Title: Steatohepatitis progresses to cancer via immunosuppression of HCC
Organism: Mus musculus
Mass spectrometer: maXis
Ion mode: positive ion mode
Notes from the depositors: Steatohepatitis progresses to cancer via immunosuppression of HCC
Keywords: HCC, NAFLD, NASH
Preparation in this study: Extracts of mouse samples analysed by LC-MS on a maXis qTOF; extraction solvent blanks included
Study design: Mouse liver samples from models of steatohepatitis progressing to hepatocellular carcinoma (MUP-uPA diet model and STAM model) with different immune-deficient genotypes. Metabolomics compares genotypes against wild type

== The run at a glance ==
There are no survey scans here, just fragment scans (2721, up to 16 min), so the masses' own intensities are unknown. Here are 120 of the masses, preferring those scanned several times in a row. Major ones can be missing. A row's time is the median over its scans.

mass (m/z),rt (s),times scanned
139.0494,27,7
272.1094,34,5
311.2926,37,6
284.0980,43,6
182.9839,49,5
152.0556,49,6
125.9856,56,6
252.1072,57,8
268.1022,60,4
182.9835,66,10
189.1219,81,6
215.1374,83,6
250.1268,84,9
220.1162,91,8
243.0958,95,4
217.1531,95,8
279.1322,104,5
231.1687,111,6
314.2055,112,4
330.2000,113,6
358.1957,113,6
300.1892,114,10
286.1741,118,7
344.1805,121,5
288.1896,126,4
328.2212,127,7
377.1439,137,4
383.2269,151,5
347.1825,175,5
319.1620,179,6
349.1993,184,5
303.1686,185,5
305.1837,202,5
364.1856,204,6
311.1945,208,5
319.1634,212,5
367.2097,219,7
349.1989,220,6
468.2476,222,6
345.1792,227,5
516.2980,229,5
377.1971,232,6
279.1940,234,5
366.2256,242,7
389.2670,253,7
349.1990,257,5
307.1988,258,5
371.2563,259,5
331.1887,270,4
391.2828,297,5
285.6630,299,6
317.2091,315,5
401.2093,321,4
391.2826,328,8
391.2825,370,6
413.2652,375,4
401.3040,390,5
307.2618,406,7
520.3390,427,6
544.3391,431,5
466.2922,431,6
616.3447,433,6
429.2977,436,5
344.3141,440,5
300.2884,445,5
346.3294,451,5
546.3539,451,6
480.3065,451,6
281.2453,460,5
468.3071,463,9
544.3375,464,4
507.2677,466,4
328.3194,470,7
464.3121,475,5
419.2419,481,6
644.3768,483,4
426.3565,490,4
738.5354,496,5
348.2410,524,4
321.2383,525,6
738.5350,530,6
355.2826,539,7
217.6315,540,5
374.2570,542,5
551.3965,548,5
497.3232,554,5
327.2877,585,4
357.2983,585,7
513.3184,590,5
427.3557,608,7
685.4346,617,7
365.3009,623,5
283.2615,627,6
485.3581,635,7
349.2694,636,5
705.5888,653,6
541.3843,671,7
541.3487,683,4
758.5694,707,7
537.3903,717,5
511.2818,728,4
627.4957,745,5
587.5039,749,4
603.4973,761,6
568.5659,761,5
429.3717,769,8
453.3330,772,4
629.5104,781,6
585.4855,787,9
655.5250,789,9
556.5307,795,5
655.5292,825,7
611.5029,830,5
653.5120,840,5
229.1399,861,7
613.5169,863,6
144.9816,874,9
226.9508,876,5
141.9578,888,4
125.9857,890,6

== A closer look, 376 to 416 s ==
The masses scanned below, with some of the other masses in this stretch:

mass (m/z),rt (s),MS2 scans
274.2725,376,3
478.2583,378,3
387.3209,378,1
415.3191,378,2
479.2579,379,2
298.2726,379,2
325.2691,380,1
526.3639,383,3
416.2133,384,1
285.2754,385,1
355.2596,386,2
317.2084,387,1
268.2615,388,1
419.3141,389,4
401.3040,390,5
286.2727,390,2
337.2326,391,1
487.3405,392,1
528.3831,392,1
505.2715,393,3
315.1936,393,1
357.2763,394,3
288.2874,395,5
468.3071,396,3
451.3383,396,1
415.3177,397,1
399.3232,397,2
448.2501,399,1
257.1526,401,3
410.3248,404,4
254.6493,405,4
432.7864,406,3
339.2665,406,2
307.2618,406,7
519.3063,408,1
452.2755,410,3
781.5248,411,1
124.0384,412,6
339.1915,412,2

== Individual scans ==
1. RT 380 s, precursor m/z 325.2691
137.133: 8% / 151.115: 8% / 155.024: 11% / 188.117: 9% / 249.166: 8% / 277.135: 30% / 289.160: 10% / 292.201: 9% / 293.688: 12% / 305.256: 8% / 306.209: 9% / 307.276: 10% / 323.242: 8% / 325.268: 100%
Fragments with one fitting formula: 137.133 C10H17+.

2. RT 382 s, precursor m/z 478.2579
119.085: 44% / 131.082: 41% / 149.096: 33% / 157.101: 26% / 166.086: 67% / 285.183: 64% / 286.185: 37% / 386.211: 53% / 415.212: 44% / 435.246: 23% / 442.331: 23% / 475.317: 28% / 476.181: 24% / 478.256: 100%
C29H36NO5+; most likely C29H35NO5 as [M+H]+. No structure assigned. This scan alone may not settle the call. (p = 0.78).
Fragment ions: m/z 119.085 C9H11+; m/z 149.096 C10H13O+; m/z 157.101 C12H13+; m/z 166.086 C9H12NO2+; m/z 285.183 C19H25O2+; m/z 386.211 C26H28NO2+; m/z 435.246 C28H35O4+; m/z 478.256 precursor

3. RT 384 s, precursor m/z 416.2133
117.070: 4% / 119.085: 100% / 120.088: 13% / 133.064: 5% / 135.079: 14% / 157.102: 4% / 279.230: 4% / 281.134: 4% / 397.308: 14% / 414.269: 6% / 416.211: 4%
C24H31O6+; most likely C24H30O6 as [M+H]+. No structure assigned. What was isolated is the M+1 isotope of that ion. (p = 0.70)

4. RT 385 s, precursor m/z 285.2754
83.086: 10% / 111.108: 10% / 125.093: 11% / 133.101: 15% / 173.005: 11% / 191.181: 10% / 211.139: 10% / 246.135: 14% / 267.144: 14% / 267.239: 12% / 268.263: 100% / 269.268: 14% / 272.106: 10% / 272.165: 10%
Fragments with one fitting formula: 83.086 C6H11+.

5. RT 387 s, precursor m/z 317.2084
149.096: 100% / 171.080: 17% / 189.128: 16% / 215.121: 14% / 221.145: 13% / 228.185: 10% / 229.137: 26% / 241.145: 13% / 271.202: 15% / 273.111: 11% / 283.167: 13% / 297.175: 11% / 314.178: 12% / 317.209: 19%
C20H29O3+; most likely C20H28O3 as [M+H]+. No structure assigned. (p = 0.74).
Fragment ions: m/z 149.096 C10H13O+; m/z 171.080 C12H11O+; m/z 189.128 C13H17O+; m/z 271.202 C19H27O+; m/z 283.167 C19H23O2+; m/z 317.209 precursor

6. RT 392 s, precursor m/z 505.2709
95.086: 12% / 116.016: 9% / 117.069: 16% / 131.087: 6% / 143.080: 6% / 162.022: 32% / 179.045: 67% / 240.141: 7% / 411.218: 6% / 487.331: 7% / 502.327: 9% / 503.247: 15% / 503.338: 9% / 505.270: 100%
Fragments with one fitting formula: 95.086 C7H11+.

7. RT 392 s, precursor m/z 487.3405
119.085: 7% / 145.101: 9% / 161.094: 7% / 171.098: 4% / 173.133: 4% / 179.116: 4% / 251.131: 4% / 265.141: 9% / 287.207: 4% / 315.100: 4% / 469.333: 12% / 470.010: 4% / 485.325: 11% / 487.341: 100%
Ion formula probably C30H47O5+.

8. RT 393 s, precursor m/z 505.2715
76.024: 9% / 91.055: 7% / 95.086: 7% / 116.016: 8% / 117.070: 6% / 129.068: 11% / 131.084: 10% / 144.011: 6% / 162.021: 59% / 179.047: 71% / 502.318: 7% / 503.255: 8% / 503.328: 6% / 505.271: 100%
Fragments with one fitting formula: 95.086 C7H11+.

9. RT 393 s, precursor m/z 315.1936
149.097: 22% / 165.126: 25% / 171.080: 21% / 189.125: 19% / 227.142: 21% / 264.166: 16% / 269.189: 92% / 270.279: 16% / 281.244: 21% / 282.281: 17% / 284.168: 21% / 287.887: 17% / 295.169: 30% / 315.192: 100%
Ion formula C20H27O3+; adduct and structure open.

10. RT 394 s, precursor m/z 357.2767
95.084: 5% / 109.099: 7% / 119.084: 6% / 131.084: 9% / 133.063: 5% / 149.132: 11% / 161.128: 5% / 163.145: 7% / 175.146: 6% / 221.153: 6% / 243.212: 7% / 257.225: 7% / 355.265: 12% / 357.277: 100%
Ion formula probably C24H37O2+.

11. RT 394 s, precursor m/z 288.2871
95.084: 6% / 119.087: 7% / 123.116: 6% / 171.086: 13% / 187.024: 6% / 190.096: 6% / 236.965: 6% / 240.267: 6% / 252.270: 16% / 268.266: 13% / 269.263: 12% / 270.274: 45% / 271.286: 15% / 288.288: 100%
Ion formula C17H38NO2+; adduct and structure open. This scan alone may not settle the call.

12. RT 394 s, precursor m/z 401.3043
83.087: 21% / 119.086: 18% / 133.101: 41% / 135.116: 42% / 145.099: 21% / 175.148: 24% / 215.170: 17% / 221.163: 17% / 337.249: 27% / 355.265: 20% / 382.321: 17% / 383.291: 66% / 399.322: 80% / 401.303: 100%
Ion formula C26H41O3+; adduct and structure open. (p = 0.97).
Structure candidates for C26H40O3 [M+H]+, most likely first: 0.07 Inecalcitol, CC(CC#CC(C)(C)O)C1CCC2C(=CC=C3CC(O)CC(O)C3)CCCC21C; 0.03 CC1(C)C(O)CCC23CC24CCC2(C)C(C5COC(=O)C5)CCC2(C)C4CCC13; 0.90 not listed
Fragment ions: m/z 83.087 C6H11+; m/z 119.086 C9H11+; m/z 133.101 C10H13+; m/z 135.116 C10H15+; m/z 145.099 C11H13+; m/z 175.148 C13H19+; m/z 337.249 C24H33O+; m/z 355.265 C24H35O2+; m/z 383.291 C26H39O2+; m/z 401.303 precursor

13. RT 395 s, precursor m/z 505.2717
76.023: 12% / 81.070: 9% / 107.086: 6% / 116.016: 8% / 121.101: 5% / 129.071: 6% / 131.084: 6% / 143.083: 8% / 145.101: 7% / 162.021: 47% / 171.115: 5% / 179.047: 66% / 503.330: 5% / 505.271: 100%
Fragments with one fitting formula: 121.101 C9H13+, 107.086 C8H11+, 81.070 C6H9+. Ranked ion formulas (unconfirmed): C27H41N2O5S+ 0.09.

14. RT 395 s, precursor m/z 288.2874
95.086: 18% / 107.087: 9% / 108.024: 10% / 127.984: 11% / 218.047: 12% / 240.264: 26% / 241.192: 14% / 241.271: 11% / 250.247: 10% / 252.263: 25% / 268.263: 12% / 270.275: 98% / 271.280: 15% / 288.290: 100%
Ion formula probably C17H38NO2+.

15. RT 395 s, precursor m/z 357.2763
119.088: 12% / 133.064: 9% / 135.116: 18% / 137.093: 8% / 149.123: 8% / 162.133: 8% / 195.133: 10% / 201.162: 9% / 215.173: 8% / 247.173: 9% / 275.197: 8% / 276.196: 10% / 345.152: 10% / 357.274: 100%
Ion formula C24H37O2+; adduct and structure open. This scan alone may not settle the call.

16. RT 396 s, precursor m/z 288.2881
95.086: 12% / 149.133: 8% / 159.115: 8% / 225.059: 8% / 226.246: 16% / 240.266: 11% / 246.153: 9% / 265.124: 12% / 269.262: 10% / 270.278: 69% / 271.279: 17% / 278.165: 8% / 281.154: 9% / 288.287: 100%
Ion formula probably C17H38NO2+.

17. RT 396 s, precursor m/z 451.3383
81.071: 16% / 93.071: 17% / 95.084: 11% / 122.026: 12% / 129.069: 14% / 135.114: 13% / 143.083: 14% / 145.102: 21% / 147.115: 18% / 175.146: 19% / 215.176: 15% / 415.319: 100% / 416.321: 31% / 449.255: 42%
Ion formula probably C27H47O5+. (p = 0.80).
Fragment ions: m/z 81.071 C6H9+; m/z 93.071 C7H9+; m/z 95.084 C7H11+; m/z 129.069 C10H9+; m/z 143.083 C11H11+; m/z 145.102 C11H13+; m/z 147.115 C11H15+; m/z 175.146 C13H19+; m/z 215.176 C16H23+; m/z 415.319 C27H43O3+

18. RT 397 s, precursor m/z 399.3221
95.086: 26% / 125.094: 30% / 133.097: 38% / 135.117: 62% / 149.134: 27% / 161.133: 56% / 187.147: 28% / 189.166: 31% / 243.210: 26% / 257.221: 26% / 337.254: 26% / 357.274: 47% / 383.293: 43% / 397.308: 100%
Ion formula probably C27H43O2+. This scan alone may not settle the call.

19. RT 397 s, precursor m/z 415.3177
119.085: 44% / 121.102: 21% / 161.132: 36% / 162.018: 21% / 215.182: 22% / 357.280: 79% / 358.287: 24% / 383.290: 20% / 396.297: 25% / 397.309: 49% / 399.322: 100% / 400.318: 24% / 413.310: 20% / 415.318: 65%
Ion formula probably C27H43O3+. This scan alone may not settle the call. (p = 0.88).
Fragment ions: m/z 119.085 C9H11+; m/z 121.102 C9H13+; m/z 161.132 C12H17+; m/z 357.280 C24H37O2+; m/z 383.290 C26H39O2+; m/z 397.309 C27H41O2+; m/z 415.318 precursor

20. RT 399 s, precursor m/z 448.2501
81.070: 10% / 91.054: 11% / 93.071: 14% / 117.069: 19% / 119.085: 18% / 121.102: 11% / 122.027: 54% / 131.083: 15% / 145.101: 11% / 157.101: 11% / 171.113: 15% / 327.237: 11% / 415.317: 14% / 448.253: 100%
Ion formula probably C25H38NO4S+. (p = 0.59).
Fragment ions: m/z 81.070 C6H9+; m/z 91.054 C7H7+; m/z 93.071 C7H9+; m/z 117.069 C9H9+; m/z 119.085 C9H11+; m/z 121.102 C9H13+; m/z 122.027 C3H8NO2S+; m/z 131.083 C10H11+; m/z 145.101 C11H13+; m/z 157.101 C12H13+; m/z 327.237 C19H35O2S+; m/z 448.253 precursor

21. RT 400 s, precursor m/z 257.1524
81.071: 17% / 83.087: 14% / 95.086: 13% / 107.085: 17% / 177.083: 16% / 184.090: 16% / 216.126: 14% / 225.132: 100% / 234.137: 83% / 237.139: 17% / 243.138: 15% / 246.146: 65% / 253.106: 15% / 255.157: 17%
Fragments with one fitting formula: 95.086 C7H11+, 83.087 C6H11+, 81.071 C6H9+.

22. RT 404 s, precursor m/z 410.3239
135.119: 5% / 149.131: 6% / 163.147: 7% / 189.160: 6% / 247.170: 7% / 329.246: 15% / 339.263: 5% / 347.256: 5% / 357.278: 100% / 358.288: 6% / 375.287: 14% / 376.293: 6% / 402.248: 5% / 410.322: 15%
Tentatively ChenoDeoxyCholic acid, CC(CCC(=O)O)C1CCC2C3C(O)CC4CC(O)CCC4(C)C3CCC12C or a related isomer (C24H40O4, [M+NH4]+). (p = 0.56). Class: Steroids and steroid derivatives.
Structure candidates for C24H40O4 [M+NH4]+, most likely first: 0.07 ChenoDeoxyCholic acid, CC(CCC(=O)O)C1CCC2C3C(O)CC4CC(O)CCC4(C)C3CCC12C; 0.05 Hyodeoxycholic acid, CC(CCC(=O)O)C1CCC2C3CC(O)C4CC(O)CCC4(C)C3CCC12C; 0.05 CC(CC(=O)O)C1CCC2C3CC(O)CC4CC(O)CCC4(C)C3CCC12C; 0.03 Deoxycholic acid, CC(CCC(=O)O)C1CCC2C3CCC4CC(O)CCC4(C)C3CC(O)C12C; 0.03 Isodeoxycholic acid, CC(CCC(=O)O)C1CCC2C3C(O)CC4CCCCC4(C)C3CC(O)C12C; 0.77 not listed
Fragment ions: m/z 149.131 C11H17+; m/z 163.147 C12H19+; m/z 329.246 C22H33O2+; m/z 339.263 C24H35O+; m/z 347.256 C22H35O3+; m/z 357.278 C24H37O2+; m/z 375.287 C24H39O3+; m/z 410.322 precursor

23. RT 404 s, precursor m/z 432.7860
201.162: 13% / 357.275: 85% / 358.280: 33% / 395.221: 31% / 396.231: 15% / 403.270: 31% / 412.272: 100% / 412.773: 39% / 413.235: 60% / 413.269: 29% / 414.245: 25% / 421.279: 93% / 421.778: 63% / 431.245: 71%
Unknown.

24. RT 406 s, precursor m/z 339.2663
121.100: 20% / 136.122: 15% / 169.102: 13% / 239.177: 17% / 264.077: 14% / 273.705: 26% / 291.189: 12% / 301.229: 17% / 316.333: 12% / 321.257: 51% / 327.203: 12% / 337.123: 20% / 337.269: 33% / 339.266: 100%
Ion formula probably C24H35O+. This scan alone may not settle the call.

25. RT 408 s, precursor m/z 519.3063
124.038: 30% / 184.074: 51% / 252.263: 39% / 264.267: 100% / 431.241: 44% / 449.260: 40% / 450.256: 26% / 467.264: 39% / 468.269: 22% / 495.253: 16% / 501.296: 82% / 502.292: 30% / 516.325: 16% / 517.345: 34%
Mass differences fit H2O to 501.296. Ranked ion formulas (unconfirmed): C28H43N2O7+ 0.13.

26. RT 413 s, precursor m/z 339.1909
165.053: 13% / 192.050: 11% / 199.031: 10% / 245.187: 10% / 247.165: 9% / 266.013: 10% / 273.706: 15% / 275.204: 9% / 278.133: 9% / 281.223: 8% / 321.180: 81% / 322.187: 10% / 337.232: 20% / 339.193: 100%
Ion formula probably C20H28NaO3+. This scan alone may not settle the call.

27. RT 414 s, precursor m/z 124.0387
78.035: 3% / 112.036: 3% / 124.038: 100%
Ion formula probably C6H6NO2+. This scan alone may not settle the call.

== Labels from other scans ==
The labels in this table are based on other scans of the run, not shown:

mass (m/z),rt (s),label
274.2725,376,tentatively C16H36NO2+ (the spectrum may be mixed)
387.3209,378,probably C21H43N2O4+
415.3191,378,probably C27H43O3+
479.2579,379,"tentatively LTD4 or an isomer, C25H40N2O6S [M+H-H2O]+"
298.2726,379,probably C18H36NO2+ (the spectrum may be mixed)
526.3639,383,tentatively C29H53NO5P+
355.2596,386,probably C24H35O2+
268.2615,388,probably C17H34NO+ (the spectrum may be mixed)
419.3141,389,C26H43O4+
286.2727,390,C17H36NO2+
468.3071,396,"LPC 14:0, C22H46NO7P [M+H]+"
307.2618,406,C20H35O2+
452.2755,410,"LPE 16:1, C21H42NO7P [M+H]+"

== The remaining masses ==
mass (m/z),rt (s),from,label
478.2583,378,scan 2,probably C29H35NO5 [M+H]+
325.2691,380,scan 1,unassigned
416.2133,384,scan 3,perhaps an isotope peak of C24H31O6+
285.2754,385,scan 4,unassigned
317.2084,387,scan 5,probably C20H28O3 [M+H]+
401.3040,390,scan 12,C26H41O3+
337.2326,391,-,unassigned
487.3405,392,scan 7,tentatively C30H47O5+
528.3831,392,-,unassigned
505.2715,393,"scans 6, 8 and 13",unassigned
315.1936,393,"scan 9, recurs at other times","probably C20H27O3+ (perhaps background, or a peak's tail)"
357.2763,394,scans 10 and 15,tentatively C24H37O2+
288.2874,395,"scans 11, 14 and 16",probably C17H38NO2+
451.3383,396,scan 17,tentatively C27H47O5+
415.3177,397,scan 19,tentatively C27H43O3+
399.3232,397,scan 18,tentatively C27H43O2+
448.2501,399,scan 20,tentatively C25H38NO4S+
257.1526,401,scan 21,unassigned
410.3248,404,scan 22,"tentatively ChenoDeoxyCholic acid or an isomer, C24H40O4 [M+NH4]+"
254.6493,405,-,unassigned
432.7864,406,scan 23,unassigned
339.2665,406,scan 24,tentatively C24H35O+
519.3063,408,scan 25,unassigned
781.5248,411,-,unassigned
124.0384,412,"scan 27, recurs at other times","tentatively C6H6NO2+ (perhaps background, or a peak's tail)"
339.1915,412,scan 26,tentatively C20H28NaO3+